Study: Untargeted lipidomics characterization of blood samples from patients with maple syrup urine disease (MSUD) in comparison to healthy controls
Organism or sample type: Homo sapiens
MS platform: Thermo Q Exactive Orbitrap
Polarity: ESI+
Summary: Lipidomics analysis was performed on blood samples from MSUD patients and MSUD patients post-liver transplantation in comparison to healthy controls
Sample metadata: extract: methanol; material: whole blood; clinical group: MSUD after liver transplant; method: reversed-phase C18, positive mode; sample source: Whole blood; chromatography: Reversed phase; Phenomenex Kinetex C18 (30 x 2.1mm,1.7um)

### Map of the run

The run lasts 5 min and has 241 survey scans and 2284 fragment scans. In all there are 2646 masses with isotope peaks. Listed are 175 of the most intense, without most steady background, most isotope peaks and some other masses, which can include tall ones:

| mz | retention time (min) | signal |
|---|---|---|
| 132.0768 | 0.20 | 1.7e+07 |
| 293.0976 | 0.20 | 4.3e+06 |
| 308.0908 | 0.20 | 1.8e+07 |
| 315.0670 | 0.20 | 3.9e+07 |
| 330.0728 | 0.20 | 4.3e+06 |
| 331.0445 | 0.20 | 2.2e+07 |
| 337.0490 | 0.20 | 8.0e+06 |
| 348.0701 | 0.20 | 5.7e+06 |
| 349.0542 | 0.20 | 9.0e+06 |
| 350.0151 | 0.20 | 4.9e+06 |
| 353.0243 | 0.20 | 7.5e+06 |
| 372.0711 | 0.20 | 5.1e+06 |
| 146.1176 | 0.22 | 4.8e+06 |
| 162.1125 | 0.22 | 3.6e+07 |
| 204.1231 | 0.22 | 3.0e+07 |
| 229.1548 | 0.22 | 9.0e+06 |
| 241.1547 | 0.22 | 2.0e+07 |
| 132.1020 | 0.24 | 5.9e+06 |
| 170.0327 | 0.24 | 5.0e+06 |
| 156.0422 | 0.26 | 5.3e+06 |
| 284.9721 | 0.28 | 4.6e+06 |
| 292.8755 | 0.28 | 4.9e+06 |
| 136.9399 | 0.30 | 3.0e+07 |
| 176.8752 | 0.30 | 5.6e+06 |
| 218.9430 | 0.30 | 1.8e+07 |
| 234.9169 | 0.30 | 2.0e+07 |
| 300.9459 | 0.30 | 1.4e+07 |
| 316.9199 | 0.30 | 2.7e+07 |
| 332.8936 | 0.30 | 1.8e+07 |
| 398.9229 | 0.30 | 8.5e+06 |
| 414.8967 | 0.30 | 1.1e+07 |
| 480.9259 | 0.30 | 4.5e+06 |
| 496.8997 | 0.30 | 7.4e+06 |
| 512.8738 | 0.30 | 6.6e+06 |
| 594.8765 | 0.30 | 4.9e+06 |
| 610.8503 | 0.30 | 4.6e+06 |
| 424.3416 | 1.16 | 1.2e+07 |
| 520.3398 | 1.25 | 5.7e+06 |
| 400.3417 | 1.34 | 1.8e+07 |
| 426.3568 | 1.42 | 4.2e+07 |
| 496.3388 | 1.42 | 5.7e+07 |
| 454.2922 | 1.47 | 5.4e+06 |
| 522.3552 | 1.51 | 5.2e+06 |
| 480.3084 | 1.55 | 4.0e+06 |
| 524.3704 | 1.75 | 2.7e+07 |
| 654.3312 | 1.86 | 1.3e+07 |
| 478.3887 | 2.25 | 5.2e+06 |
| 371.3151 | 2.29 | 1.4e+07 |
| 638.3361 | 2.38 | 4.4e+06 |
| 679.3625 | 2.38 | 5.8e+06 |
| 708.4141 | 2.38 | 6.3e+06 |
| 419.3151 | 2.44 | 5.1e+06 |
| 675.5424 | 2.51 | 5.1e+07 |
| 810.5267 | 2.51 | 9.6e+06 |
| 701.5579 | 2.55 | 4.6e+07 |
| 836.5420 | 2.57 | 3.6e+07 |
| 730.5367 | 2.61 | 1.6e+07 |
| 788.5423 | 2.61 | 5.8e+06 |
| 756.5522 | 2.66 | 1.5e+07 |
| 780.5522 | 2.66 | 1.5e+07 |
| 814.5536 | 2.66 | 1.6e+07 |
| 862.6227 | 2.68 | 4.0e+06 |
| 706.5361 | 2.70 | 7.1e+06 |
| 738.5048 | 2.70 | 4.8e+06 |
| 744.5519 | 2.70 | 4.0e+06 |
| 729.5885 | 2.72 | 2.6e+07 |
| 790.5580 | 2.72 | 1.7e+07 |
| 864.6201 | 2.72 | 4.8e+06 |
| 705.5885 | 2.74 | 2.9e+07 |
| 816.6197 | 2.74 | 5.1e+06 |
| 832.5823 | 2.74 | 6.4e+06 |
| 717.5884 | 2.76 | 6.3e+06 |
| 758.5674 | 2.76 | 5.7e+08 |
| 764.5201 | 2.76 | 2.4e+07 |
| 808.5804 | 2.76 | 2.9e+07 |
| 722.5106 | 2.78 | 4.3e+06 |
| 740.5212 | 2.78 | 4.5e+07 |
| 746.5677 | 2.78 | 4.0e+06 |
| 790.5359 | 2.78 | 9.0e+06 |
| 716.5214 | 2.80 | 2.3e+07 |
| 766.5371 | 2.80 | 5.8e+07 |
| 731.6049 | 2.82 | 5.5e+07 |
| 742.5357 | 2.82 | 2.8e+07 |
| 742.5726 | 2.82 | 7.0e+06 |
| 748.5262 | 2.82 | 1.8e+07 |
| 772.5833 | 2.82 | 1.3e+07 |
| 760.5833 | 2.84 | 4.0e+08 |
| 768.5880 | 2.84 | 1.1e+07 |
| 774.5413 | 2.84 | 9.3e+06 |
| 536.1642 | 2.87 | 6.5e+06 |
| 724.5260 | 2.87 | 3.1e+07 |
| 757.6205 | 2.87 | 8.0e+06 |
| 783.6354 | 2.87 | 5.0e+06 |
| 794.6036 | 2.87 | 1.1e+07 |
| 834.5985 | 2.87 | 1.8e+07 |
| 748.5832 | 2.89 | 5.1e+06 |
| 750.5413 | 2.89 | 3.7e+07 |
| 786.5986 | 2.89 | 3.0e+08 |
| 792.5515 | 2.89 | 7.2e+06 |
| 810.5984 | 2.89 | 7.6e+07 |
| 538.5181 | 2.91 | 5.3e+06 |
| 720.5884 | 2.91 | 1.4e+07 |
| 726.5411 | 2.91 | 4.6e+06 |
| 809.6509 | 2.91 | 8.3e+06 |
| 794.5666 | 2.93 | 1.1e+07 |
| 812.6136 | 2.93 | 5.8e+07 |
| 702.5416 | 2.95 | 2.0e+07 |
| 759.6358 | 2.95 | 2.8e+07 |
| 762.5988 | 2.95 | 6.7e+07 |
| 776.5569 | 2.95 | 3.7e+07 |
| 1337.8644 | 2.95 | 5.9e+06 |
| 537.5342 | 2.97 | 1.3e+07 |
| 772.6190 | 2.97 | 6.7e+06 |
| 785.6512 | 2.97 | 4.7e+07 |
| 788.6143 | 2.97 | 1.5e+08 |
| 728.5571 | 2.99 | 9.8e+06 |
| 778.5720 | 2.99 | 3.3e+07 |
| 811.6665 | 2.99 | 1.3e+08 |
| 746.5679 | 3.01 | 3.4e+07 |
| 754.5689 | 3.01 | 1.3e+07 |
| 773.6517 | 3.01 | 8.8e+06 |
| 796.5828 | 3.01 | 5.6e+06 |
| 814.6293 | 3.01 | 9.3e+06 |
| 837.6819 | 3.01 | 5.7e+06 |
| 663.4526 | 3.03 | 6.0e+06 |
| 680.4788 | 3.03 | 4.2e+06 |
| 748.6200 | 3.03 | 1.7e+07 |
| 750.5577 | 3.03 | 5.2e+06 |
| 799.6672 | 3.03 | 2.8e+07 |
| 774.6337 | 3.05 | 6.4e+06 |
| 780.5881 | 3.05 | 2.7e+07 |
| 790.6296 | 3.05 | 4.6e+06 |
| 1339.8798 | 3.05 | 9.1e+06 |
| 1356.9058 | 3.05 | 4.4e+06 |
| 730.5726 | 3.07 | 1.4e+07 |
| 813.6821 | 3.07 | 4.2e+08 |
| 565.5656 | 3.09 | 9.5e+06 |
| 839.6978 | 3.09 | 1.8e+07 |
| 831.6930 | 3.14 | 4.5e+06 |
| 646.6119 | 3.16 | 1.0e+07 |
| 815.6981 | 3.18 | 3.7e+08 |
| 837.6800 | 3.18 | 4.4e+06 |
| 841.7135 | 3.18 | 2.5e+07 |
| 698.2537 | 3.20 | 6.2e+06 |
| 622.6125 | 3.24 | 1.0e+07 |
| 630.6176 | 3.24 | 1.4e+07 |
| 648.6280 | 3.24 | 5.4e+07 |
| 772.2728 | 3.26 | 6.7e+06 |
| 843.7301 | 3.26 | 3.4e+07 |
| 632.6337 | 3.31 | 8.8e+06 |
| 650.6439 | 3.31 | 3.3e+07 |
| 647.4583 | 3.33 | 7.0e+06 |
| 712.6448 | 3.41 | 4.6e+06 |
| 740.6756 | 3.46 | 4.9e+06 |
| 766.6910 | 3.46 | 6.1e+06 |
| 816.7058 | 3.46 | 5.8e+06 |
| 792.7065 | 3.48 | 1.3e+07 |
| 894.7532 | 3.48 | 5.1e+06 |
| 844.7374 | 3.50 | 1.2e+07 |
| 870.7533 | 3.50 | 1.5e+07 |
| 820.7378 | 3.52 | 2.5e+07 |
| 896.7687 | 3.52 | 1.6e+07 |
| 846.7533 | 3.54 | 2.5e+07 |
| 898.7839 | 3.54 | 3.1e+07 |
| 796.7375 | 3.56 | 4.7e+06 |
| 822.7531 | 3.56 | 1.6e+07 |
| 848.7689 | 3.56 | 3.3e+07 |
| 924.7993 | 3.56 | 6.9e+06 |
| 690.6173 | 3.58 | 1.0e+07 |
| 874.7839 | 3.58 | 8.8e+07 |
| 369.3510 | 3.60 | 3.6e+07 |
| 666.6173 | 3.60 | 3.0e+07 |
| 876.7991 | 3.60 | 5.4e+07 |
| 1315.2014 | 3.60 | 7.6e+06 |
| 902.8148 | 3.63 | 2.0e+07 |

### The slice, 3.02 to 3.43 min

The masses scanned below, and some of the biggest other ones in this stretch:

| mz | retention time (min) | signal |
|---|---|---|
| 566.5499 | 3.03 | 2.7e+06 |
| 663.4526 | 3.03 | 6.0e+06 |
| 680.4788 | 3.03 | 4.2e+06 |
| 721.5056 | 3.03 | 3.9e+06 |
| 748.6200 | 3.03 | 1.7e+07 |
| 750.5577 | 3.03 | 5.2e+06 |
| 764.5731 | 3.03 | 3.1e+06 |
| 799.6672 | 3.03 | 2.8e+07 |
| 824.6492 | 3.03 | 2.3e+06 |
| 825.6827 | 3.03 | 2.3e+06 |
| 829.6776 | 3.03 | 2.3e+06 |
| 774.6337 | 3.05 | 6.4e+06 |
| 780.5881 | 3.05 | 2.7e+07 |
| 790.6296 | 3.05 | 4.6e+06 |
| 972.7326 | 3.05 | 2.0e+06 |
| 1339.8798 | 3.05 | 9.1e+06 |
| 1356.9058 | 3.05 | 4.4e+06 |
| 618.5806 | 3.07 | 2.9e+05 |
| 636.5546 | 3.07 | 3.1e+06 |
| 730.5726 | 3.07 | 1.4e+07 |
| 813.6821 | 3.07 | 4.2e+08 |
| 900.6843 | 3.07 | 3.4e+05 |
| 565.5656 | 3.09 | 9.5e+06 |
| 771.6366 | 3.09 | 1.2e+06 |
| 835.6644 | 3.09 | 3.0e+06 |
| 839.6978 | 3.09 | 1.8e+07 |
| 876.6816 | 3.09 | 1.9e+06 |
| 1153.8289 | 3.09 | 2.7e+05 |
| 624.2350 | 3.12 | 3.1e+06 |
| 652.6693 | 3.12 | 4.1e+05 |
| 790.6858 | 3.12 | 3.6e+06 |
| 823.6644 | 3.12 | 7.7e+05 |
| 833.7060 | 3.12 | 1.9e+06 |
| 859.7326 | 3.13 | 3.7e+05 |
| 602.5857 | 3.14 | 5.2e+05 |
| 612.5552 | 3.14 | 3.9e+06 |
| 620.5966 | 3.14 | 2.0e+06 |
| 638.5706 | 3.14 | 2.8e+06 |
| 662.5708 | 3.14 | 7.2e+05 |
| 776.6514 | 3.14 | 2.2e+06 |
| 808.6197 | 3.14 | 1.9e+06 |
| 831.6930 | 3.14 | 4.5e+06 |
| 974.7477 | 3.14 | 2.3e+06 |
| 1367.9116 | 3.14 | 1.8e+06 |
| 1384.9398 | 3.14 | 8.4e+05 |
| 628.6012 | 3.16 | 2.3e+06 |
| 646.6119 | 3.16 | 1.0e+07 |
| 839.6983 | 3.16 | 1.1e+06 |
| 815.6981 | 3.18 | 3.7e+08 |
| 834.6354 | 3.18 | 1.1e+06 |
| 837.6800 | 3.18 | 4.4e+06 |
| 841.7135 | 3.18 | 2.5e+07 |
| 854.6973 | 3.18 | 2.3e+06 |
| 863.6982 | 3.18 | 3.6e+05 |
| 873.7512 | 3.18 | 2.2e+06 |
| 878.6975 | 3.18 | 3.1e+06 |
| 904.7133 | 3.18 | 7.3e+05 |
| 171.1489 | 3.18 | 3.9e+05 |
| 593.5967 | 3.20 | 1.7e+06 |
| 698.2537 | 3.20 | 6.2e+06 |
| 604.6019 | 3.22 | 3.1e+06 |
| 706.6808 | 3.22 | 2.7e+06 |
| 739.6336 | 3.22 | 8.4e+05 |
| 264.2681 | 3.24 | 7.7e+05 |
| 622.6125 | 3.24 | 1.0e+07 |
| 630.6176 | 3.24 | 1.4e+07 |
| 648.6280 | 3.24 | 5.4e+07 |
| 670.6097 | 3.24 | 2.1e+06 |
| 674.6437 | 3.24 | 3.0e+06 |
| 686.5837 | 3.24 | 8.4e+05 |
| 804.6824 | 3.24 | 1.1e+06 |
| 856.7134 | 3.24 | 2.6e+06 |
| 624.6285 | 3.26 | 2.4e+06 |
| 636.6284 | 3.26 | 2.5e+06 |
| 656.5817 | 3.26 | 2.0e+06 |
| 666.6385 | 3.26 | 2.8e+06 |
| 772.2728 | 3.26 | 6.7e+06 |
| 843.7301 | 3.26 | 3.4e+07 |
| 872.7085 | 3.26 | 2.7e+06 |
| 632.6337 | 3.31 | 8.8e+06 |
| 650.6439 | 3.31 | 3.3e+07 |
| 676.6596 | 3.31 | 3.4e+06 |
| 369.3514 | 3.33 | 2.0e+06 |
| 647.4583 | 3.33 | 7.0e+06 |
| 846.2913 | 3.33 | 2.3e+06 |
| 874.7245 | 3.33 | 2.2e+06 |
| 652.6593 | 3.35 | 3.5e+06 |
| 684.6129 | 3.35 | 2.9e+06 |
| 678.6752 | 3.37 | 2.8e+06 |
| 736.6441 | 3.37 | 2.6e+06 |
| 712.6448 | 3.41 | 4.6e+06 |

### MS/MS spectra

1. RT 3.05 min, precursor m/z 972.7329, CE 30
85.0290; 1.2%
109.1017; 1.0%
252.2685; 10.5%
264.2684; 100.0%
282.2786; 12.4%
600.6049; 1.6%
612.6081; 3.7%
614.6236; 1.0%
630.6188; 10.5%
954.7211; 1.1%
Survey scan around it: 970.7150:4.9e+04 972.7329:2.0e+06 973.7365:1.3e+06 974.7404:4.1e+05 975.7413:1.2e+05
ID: Composition C54H102NO13+; not identified further.

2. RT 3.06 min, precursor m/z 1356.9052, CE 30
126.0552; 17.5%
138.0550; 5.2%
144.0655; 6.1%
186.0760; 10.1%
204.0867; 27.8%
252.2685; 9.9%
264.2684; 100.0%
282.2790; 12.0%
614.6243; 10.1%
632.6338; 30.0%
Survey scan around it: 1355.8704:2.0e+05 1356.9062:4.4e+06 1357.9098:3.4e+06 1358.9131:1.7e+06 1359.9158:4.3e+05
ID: Tentatively CCCCCCCCCCCCCC=CC(O)C(COC1OC(CO)C(OC2OC(CO)C(O)C(OC3OC(CO)C(OC4OC(CO)C(O)C(O)C4O)C(O)C3NC(C)=O)C2O)C(O)C1O)NC(=O)CCCCCCCCCCCCCCCCCCCCCCC or a related isomer (C68H126N2O23, [M+NH4]+).
Annotated peaks: 282.2790: C18H36NO+; 264.2684: C18H34N+; 252.2685: C17H34N+; 204.0867: C8H14NO5+; 186.0760: C8H12NO4+; 144.0655: C6H10NO3+; 138.0550: C7H8NO2+; 126.0552: C6H8NO2+

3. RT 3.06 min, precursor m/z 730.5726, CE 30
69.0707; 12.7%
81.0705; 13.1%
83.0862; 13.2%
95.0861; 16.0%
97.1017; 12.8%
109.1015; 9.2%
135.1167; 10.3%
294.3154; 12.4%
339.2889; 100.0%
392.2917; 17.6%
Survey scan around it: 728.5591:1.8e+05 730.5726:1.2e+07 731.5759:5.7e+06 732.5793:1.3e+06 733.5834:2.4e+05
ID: Composition C41H81NO7P+; not identified further.

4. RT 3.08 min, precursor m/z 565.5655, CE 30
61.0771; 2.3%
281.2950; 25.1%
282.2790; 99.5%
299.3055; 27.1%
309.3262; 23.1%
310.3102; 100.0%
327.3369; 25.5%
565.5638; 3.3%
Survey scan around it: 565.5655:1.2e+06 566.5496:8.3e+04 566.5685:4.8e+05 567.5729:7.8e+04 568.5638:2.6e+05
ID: Composition C36H73N2O2+; not identified further. Likely class: Fatty Acyls.
Annotated peaks: 565.5638: C36H73N2O2+ (precursor); 327.3369: C20H43N2O+; 309.3262: C20H41N2+; 299.3055: C18H39N2O+; 282.2790: C18H36NO+; 281.2950: C18H37N2+

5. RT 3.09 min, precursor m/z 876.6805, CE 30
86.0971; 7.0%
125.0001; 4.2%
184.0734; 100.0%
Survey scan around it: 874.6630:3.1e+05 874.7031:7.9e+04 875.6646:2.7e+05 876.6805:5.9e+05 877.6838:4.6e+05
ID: Probably PC O-44:6, C52H94NO7P, as [M+H]+.
Annotated peaks: 184.0734: C5H15NO4P+; 125.0001: C2H6O4P+; 86.0971: C5H12N+

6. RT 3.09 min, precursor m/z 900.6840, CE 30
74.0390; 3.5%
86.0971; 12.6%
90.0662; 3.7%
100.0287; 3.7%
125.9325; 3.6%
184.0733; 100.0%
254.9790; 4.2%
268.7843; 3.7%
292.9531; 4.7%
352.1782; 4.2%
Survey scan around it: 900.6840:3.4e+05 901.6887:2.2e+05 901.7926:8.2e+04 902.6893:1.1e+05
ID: Likely formula C54H94NO7P ([M+H]+, ion C54H95NO7P+). Likely class: Glycerophospholipids.
Annotated peaks: 184.0733: C5H15NO4P+; 86.0971: C5H12N+

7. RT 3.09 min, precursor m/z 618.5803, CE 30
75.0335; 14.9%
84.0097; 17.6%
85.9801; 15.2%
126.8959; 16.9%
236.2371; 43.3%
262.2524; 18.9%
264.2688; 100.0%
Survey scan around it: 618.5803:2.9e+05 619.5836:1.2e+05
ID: Tentatively the lipid Cer 40:3;O2 (C40H75NO3, [M+H]+).
Annotated peaks: 264.2688: C18H34N+; 236.2371: C16H30N+

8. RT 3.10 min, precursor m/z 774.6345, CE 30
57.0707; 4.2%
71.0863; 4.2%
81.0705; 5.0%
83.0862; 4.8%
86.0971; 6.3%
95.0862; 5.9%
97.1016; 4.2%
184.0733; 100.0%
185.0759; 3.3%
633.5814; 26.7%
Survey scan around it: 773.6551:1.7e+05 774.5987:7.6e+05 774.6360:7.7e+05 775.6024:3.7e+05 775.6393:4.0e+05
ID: Likely formula C44H88NO7P ([M+H]+, ion C44H89NO7P+). Likely class: Glycerophospholipids. The spectrum may be mixed.
Annotated peaks: 633.5814: C41H77O4+; 184.0733: C5H15NO4P+; 97.1016: C7H13+; 95.0862: C7H11+; 86.0971: C5H12N+; 83.0862: C6H11+; 81.0705: C6H9+; 71.0863: C5H11+; 57.0707: C4H9+

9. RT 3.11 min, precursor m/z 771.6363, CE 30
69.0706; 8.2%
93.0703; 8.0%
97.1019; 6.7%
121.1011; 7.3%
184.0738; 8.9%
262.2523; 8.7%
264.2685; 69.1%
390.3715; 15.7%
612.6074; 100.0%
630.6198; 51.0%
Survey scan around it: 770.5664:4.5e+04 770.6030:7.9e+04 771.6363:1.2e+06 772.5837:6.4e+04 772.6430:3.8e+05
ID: Composition C44H88N2O6P+; not identified further. Likely class: Organic phosphoric acids and derivatives.
Annotated peaks: 630.6198: C42H80NO2+ (C2H8NO4P lost); 264.2685: C18H34N+; 184.0738: C5H15NO4P+; 121.1011: C9H13+; 97.1019: C7H13+; 93.0703: C7H9+; 69.0706: C5H9+

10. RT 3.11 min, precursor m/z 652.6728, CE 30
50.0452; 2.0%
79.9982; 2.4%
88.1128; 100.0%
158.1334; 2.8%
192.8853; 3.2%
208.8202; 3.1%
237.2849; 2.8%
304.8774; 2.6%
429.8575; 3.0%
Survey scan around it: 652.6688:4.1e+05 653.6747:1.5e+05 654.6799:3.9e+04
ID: Formula candidates: C46H86N+, score 0.53. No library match.

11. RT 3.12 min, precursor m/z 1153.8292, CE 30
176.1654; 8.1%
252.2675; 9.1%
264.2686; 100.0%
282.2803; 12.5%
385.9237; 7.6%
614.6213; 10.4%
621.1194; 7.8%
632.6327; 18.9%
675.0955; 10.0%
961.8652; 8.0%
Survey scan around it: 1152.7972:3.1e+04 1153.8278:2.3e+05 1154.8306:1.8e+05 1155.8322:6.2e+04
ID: Likely formula C60H113NO18 ([M+NH4]+, ion C60H117N2O18+). Likely class: Sphingolipids.
Annotated peaks: 961.8652: C57H117O10+ (C3N2O8 lost); 282.2803: C18H36NO+; 264.2686: C18H34N+; 176.1654: C9H22NO2+

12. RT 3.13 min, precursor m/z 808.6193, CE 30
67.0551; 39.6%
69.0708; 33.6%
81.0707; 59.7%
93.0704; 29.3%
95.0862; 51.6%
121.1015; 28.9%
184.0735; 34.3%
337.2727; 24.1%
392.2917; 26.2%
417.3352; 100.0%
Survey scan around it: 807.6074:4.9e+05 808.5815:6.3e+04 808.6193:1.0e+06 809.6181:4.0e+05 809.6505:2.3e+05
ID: Composition C47H87NO7P+; not identified further. This scan alone may not settle the call.
Annotated peaks: 184.0735: C5H15NO4P+; 121.1015: C9H13+; 95.0862: C7H11+; 93.0704: C7H9+; 81.0707: C6H9+; 69.0708: C5H9+; 67.0551: C5H7+

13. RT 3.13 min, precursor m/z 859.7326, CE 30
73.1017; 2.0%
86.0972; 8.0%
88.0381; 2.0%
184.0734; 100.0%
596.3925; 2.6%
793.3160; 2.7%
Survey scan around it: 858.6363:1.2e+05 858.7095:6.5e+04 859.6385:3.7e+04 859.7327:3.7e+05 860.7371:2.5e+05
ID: [M+H]+ of PC O-42:1, C50H100NO7P. The selected precursor is its M+1 isotope peak.

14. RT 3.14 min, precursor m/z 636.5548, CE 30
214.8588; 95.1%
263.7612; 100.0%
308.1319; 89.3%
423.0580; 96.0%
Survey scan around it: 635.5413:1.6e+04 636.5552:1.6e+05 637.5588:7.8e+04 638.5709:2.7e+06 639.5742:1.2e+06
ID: Composition C39H74NO5+; not identified further. This scan alone may not settle the call. Much of the strong signal is not assigned to this ion.

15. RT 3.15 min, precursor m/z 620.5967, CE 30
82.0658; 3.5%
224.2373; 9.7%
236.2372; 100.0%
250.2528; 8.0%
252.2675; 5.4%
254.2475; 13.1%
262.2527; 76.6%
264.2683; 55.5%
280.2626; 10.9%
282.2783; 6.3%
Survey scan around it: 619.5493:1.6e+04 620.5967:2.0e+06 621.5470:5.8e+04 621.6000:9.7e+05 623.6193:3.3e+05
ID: Fragments are those of a ceramide. Mass fits Cer 40:2;O2, C40H77NO3, as [M+H]+.
Annotated peaks: 262.2527: C18H32N+; 250.2528: C17H32N+; 236.2372: C16H30N+; 224.2373: C15H30N+

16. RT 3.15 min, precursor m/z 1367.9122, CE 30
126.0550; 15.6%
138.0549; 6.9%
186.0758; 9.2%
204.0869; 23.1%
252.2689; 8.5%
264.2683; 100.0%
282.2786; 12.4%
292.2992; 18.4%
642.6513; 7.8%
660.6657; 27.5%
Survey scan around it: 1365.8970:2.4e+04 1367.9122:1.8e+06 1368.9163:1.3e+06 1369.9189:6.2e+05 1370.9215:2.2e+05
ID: Best ion formula, uncertain: C70H131N2O23+. Another ion of the same compound would help confirm this.

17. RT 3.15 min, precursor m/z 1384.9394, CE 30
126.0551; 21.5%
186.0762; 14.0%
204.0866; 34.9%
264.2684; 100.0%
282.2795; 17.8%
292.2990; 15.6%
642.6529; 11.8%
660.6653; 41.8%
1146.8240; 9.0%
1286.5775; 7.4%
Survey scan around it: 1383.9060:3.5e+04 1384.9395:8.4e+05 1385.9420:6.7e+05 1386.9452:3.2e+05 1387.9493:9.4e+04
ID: Best ion formula, uncertain: C70H134N3O23+.

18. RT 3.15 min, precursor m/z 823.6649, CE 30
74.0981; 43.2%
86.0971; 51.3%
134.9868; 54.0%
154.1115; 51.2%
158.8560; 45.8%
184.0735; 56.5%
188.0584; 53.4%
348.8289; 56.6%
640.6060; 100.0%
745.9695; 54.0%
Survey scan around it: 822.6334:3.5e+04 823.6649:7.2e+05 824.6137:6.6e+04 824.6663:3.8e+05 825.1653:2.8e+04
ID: Likely formula C46H93N2O6P ([M+Na]+, ion C46H93N2NaO6P+). Likely class: Sphingolipids. This scan alone may not settle the call.
Annotated peaks: 86.0971: C5H12N+

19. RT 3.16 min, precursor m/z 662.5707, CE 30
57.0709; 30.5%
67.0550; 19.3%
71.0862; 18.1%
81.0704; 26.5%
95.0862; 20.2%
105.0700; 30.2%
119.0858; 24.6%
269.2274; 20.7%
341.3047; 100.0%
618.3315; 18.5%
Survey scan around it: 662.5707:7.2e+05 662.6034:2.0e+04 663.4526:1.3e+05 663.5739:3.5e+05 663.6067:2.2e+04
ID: Composition C41H76NO5+; not identified further. This scan alone may not settle the call.
Annotated peaks: 269.2274: C20H29+; 119.0858: C9H11+; 105.0700: C8H9+; 95.0862: C7H11+; 81.0704: C6H9+; 71.0862: C5H11+; 67.0550: C5H7+; 57.0709: C4H9+

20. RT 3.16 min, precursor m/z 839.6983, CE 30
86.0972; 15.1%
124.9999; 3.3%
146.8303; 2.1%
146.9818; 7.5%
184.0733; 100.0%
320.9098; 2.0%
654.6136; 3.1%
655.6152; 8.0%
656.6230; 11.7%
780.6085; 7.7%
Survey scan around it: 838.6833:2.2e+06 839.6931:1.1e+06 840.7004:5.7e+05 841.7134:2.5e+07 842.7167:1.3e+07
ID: Likely formula C49H95N2O6P ([M+H]+, ion C49H96N2O6P+). This scan alone may not settle the call.
Annotated peaks: 184.0733: C5H15NO4P+; 86.0972: C5H12N+

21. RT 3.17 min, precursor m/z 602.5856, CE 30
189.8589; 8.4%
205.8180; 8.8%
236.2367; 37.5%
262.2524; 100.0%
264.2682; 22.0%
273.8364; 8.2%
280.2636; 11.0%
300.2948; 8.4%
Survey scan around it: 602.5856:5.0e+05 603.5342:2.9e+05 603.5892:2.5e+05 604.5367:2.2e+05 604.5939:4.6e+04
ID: Comes out with scan 15, and the two masses fit one molecule, C40H77NO3, as [M+H]+ there and [M+H-H2O]+ here. The ion is then C40H76NO2+.

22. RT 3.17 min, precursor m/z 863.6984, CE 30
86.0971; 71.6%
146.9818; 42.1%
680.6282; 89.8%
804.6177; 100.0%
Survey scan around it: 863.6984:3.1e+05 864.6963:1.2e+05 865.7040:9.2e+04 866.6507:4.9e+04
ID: Composition C49H97N2NaO6P+; not identified further. Likely class: Sphingolipids.
Annotated peaks: 86.0971: C5H12N+

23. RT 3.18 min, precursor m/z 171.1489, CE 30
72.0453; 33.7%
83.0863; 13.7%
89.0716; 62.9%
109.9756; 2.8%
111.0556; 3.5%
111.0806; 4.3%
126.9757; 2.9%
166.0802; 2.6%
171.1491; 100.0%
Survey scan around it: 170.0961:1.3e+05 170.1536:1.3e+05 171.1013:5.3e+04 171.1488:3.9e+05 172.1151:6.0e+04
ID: Likely formula C9H18N2O ([M+H]+, ion C9H19N2O+).
Annotated peaks: 171.1491: C9H19N2O+ (precursor); 111.0806: C7H11O+ (C2H8N2 lost); 89.0716: C3H9N2O+ (C6H10 lost); 83.0863: C6H11+ (C3H8N2O lost); 72.0453: C3H6NO+ (C6H13N lost)
Chance of each structure for C9H18N2O [M+H]+: 3-Cyclohexyl-1,1-dimethylurea, CN(C)C(=O)NC1CCCCC1 (28%); none of these (72%)

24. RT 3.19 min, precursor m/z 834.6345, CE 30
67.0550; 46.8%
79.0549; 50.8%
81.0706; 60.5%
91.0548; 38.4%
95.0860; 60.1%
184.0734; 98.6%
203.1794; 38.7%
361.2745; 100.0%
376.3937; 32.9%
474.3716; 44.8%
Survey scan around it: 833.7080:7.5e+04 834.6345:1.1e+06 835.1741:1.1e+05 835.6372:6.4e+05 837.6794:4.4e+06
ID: Best ion formula, uncertain: C49H89NO7P+.
Annotated peaks: 474.3716: C26H53NO4P+; 376.3937: C26H50N+; 361.2745: C23H37O3+; 203.1794: C15H23+; 184.0734: C5H15NO4P+; 95.0860: C7H11+; 91.0548: C7H7+; 81.0706: C6H9+; 79.0549: C6H7+; 67.0550: C5H7+

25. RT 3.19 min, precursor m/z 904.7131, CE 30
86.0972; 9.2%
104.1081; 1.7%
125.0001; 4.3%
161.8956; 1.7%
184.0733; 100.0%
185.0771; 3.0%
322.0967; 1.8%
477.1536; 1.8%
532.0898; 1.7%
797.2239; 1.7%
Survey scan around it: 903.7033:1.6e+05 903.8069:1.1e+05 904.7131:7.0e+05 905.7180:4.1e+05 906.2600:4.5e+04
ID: Likely formula C54H98NO7P ([M+H]+, ion C54H99NO7P+).
Annotated peaks: 184.0733: C5H15NO4P+; 125.0001: C2H6O4P+; 86.0972: C5H12N+

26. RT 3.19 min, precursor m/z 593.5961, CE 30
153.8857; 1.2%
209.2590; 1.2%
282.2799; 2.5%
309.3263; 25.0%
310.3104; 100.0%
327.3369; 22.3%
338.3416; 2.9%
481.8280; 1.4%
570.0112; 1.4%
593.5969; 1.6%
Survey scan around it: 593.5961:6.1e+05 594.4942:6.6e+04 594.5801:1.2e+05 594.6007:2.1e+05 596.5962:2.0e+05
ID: Likely CCCCCCCCCCCCCCCCCC(=O)NCCNC(=O)CCCCCCCCCCCCCCCCC or a close isomer (C38H76N2O2, [M+H]+). Likely class: Fatty Acyls.
Annotated peaks: 593.5969: C38H77N2O2+ (precursor); 327.3369: C20H43N2O+; 310.3104: C20H40NO+; 309.3263: C20H41N2+

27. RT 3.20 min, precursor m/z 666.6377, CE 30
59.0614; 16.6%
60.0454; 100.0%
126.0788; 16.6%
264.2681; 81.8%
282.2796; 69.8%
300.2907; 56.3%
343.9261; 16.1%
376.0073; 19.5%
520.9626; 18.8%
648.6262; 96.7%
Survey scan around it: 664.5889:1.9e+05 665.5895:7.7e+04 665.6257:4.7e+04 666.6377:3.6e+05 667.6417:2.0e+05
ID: Composition C42H84NO4+; not identified further. Another ion of the same compound would help confirm this.

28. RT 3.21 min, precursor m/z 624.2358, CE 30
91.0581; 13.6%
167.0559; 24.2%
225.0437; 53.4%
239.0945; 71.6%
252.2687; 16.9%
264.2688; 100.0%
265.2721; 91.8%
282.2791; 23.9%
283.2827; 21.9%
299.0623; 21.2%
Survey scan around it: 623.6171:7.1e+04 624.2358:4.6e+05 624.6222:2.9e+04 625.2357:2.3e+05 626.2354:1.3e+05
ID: Reads as siloxane background ion. This scan alone may not settle the call.

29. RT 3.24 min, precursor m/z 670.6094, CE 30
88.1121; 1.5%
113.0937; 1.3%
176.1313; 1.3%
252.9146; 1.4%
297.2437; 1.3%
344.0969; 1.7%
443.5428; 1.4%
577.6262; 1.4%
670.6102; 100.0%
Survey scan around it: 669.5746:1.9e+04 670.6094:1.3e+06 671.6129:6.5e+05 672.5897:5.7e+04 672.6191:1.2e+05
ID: Composition C42H81NNaO3+; not identified further. Another ion of the same compound would help confirm this.

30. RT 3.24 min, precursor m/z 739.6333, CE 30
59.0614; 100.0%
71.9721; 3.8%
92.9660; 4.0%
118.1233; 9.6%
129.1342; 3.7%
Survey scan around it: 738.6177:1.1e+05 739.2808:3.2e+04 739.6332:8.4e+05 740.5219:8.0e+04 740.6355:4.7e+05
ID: Best ion formula, uncertain: C47H83N2O4+. Another ion of the same compound would help confirm this.
Annotated peaks: 118.1233: C6H16NO+; 59.0614: C2H7N2+

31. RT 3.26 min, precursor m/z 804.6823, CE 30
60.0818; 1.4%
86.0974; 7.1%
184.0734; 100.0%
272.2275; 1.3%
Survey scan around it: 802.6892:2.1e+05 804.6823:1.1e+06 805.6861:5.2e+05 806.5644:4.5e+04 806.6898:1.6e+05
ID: Likely formula C46H94NO7P ([M+H]+, ion C46H95NO7P+). Likely class: Glycerophospholipids.
Annotated peaks: 184.0734: C5H15NO4P+; 86.0974: C5H12N+

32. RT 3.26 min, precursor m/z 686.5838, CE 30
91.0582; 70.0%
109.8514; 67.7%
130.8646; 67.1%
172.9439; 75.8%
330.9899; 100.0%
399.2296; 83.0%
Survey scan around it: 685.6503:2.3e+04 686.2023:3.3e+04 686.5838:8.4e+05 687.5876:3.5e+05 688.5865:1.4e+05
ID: Appears at about the same time as scan 29, and the two masses fit one molecule, C42H81NO3, as [M+Na]+ there and [M+K]+ here. So this ion is probably C42H81KNO3+.

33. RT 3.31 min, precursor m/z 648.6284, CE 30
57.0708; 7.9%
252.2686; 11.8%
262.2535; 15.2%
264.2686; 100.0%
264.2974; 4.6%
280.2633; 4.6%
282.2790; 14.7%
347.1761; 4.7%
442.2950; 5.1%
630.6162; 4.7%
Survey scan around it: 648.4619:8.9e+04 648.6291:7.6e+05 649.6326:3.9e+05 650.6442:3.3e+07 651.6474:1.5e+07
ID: Elutes with scan 29, and the two masses fit one molecule, C42H81NO3, as [M+Na]+ there and [M+H]+ here. The fragments point to ceramide: Cer 18:1;O2/24:1, C42H81NO3, [M+H]+. Double-bond positions are not determined.
Annotated peaks: 282.2790: C18H36NO+; 280.2633: C18H34NO+; 264.2686: C18H34N+; 262.2535: C18H32N+; 252.2686: C17H34N+; 57.0708: C4H9+

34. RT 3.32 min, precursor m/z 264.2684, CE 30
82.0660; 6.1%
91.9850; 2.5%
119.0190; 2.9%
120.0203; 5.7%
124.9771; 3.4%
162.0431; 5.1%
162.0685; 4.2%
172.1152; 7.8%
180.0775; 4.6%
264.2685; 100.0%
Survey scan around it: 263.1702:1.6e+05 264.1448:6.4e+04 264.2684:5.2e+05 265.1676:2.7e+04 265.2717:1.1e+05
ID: Appears at about the same time as scan 33, whose fragments include this mass, so it may be a piece broken off in the ion source. From this scan alone: Best ion formula, uncertain: C18H34N+. May be an in-source fragment.

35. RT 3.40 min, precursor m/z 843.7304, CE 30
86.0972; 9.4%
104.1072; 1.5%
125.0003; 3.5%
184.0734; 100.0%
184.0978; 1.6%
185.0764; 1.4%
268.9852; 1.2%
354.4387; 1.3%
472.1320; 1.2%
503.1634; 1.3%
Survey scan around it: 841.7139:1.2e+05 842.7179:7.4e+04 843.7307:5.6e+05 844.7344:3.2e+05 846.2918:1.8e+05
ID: [M+H]+ of SM 44:1;O2, C49H99N2O6P (rule-based lipid annotation).
Annotated peaks: 184.0734: C5H15NO4P+; 86.0972: C5H12N+

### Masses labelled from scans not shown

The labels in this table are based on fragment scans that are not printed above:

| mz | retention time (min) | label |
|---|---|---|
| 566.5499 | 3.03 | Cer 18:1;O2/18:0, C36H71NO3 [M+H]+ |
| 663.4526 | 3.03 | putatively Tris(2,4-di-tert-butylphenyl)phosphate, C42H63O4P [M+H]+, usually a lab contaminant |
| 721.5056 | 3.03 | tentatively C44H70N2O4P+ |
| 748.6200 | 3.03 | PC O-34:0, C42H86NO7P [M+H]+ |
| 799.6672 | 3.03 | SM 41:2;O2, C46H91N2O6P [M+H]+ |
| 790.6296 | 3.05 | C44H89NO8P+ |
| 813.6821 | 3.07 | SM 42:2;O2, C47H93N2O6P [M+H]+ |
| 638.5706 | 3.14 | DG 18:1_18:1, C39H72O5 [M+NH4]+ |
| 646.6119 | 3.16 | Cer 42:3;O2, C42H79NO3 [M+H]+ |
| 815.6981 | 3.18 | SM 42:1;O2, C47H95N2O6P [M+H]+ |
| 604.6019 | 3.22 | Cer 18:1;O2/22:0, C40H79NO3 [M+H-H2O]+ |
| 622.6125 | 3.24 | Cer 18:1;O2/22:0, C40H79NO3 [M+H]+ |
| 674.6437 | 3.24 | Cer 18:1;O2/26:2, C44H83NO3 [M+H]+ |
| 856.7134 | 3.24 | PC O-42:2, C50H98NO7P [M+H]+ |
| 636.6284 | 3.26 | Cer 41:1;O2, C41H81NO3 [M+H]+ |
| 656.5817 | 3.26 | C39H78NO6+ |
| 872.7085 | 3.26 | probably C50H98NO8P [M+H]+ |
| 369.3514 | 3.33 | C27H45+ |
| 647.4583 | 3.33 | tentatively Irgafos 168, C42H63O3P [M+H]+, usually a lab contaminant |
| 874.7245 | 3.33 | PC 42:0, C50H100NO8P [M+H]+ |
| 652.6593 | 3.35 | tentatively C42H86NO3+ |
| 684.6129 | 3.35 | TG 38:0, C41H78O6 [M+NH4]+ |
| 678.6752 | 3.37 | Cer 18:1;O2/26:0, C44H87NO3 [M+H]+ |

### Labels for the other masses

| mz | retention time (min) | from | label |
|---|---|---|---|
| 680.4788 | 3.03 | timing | probably [M+NH4]+ of the molecule that gives 663.4526 (putatively Tris(2,4-di-tert-butylphenyl)phosphate), usually a lab contaminant |
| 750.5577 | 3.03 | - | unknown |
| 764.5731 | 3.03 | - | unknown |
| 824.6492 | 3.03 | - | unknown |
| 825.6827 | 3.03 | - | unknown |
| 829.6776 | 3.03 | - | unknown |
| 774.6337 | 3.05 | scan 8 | probably C44H88NO7P [M+H]+ (the spectrum may be mixed) |
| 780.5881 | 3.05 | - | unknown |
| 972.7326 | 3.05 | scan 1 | probably C54H102NO13+ |
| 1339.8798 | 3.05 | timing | probably [M+H]+ of the molecule that gives 1356.9058 (C68H126N2O23) |
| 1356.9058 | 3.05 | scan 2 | tentatively CCCCCCCCCCCCCC=CC(O)C(COC1OC(CO)C(OC2OC(CO)C(O)C(OC3OC(CO)C(OC4OC(CO)C(O)C(O)C4O)C(O)C3NC(C)=O)C2O)C(O)C1O)NC(=O)CCCCCCCCCCCCCCCCCCCCCCC or an isomer, C68H126N2O23 [M+NH4]+ |
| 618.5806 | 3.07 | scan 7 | tentatively Cer 40:3;O2, C40H75NO3 [M+H]+ |
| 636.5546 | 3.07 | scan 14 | probably C39H74NO5+ (the spectrum may be mixed) |
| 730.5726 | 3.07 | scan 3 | probably C41H81NO7P+ |
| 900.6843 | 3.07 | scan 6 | probably C54H94NO7P [M+H]+ |
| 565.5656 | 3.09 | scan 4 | C36H73N2O2+ |
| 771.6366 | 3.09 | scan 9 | C44H88N2O6P+ |
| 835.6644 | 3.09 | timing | probably [M+Na]+ of the molecule that gives 813.6821 (SM 42:2;O2) |
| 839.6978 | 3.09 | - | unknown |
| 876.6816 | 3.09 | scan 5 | likely PC O-44:6, C52H94NO7P [M+H]+ |
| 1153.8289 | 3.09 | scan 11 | probably C60H113NO18 [M+NH4]+ |
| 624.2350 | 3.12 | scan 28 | probably a siloxane background ion |
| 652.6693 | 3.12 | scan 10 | unknown |
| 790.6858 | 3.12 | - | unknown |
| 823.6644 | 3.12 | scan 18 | probably C46H93N2O6P [M+Na]+ |
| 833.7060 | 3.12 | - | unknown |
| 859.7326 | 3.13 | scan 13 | perhaps an isotope peak of C50H101NO7P+ |
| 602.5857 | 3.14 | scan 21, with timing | probably [M+H-H2O]+ of the molecule that gives 620.5966 (Cer 40:2;O2) |
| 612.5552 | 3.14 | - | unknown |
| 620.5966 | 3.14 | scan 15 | Cer 40:2;O2, C40H77NO3 [M+H]+ |
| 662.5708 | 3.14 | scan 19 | probably C41H76NO5+ |
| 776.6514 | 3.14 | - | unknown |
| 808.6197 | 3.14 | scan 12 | probably C47H87NO7P+ |
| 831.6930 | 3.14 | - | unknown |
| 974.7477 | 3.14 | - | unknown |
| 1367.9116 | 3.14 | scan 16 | tentatively C70H131N2O23+ |
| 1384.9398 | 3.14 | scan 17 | tentatively C70H134N3O23+ |
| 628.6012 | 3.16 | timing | probably [M+H-H2O]+ of the molecule that gives 646.6119 (Cer 42:3;O2) |
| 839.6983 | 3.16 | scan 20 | probably C49H95N2O6P [M+H]+ |
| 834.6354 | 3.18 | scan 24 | tentatively C49H89NO7P+ |
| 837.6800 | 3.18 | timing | probably [M+Na]+ of the molecule that gives 815.6981 (SM 42:1;O2) |
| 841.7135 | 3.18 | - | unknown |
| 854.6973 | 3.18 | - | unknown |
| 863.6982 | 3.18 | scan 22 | C49H97N2NaO6P+ |
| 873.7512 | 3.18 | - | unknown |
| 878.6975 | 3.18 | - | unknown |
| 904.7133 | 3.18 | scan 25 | probably C54H98NO7P [M+H]+ |
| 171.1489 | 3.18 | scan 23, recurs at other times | probably C9H18N2O [M+H]+ (perhaps background, or a peak's tail) |
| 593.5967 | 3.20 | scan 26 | likely CCCCCCCCCCCCCCCCCC(=O)NCCNC(=O)CCCCCCCCCCCCCCCCC or an isomer, C38H76N2O2 [M+H]+, usually a lab contaminant |
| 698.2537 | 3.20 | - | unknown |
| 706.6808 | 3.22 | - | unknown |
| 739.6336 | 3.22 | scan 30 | tentatively C47H83N2O4+ |
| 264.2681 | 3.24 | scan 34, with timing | C18H34N+, probably an in-source fragment of the molecule that gives 648.6280 (Cer 18:1;O2/24:1) |
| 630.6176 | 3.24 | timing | probably [M+H-H2O]+ of the molecule that gives 648.6280 (Cer 18:1;O2/24:1) |
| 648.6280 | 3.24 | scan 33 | Cer 18:1;O2/24:1, C42H81NO3 [M+H]+ |
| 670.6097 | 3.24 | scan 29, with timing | probably [M+Na]+ of the molecule that gives 648.6280 (Cer 18:1;O2/24:1) |
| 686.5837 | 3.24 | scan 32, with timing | probably [M+K]+ of the molecule that gives 648.6280 (Cer 18:1;O2/24:1) |
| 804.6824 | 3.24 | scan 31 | probably C46H94NO7P [M+H]+ |
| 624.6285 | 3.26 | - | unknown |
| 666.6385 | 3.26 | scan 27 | probably C42H84NO4+ |
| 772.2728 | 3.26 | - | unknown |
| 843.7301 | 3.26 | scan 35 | SM 44:1;O2, C49H99N2O6P [M+H]+ |
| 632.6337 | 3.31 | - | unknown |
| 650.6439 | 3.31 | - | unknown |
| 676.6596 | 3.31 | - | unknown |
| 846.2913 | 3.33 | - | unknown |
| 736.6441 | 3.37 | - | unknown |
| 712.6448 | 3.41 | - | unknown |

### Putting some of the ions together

- At 3.03 min, 2 masses probably come from one molecule, putatively Tris(2,4-di-tert-butylphenyl)phosphate (C42H63O4P), usually a lab contaminant: 663.4526 [M+H]+ and 680.4788 [M+NH4]+.
- At 3.05 min, 2 masses probably come from one molecule, tentatively CCCCCCCCCCCCCC=CC(O)C(COC1OC(CO)C(OC2OC(CO)C(O)C(OC3OC(CO)C(OC4OC(CO)C(O)C(O)C4O)C(O)C3NC(C)=O)C2O)C(O)C1O)NC(=O)CCCCCCCCCCCCCCCCCCCCCCC or an isomer (C68H126N2O23): 1356.9058 [M+NH4]+ and 1339.8798 [M+H]+.
- At 3.07 min, 2 masses probably come from one molecule, SM 42:2;O2 (C47H93N2O6P): 813.6821 [M+H]+ and 835.6644 [M+Na]+.
- At 3.14 min, 2 masses probably come from one molecule, Cer 40:2;O2 (C40H77NO3): 620.5966 [M+H]+ and 602.5857 [M+H-H2O]+.
- At 3.16 min, 2 masses probably come from one molecule, Cer 42:3;O2 (C42H79NO3): 646.6119 [M+H]+ and 628.6012 [M+H-H2O]+.
- At 3.18 min, 2 masses probably come from one molecule, SM 42:1;O2 (C47H95N2O6P): 815.6981 [M+H]+ and 837.6800 [M+Na]+.
- At 3.24 min, 5 masses probably come from one molecule, Cer 18:1;O2/24:1 (C42H81NO3): 648.6280 [M+H]+, 670.6097 [M+Na]+, 686.5837 [M+K]+, 630.6176 [M+H-H2O]+ and 264.2681 fragment.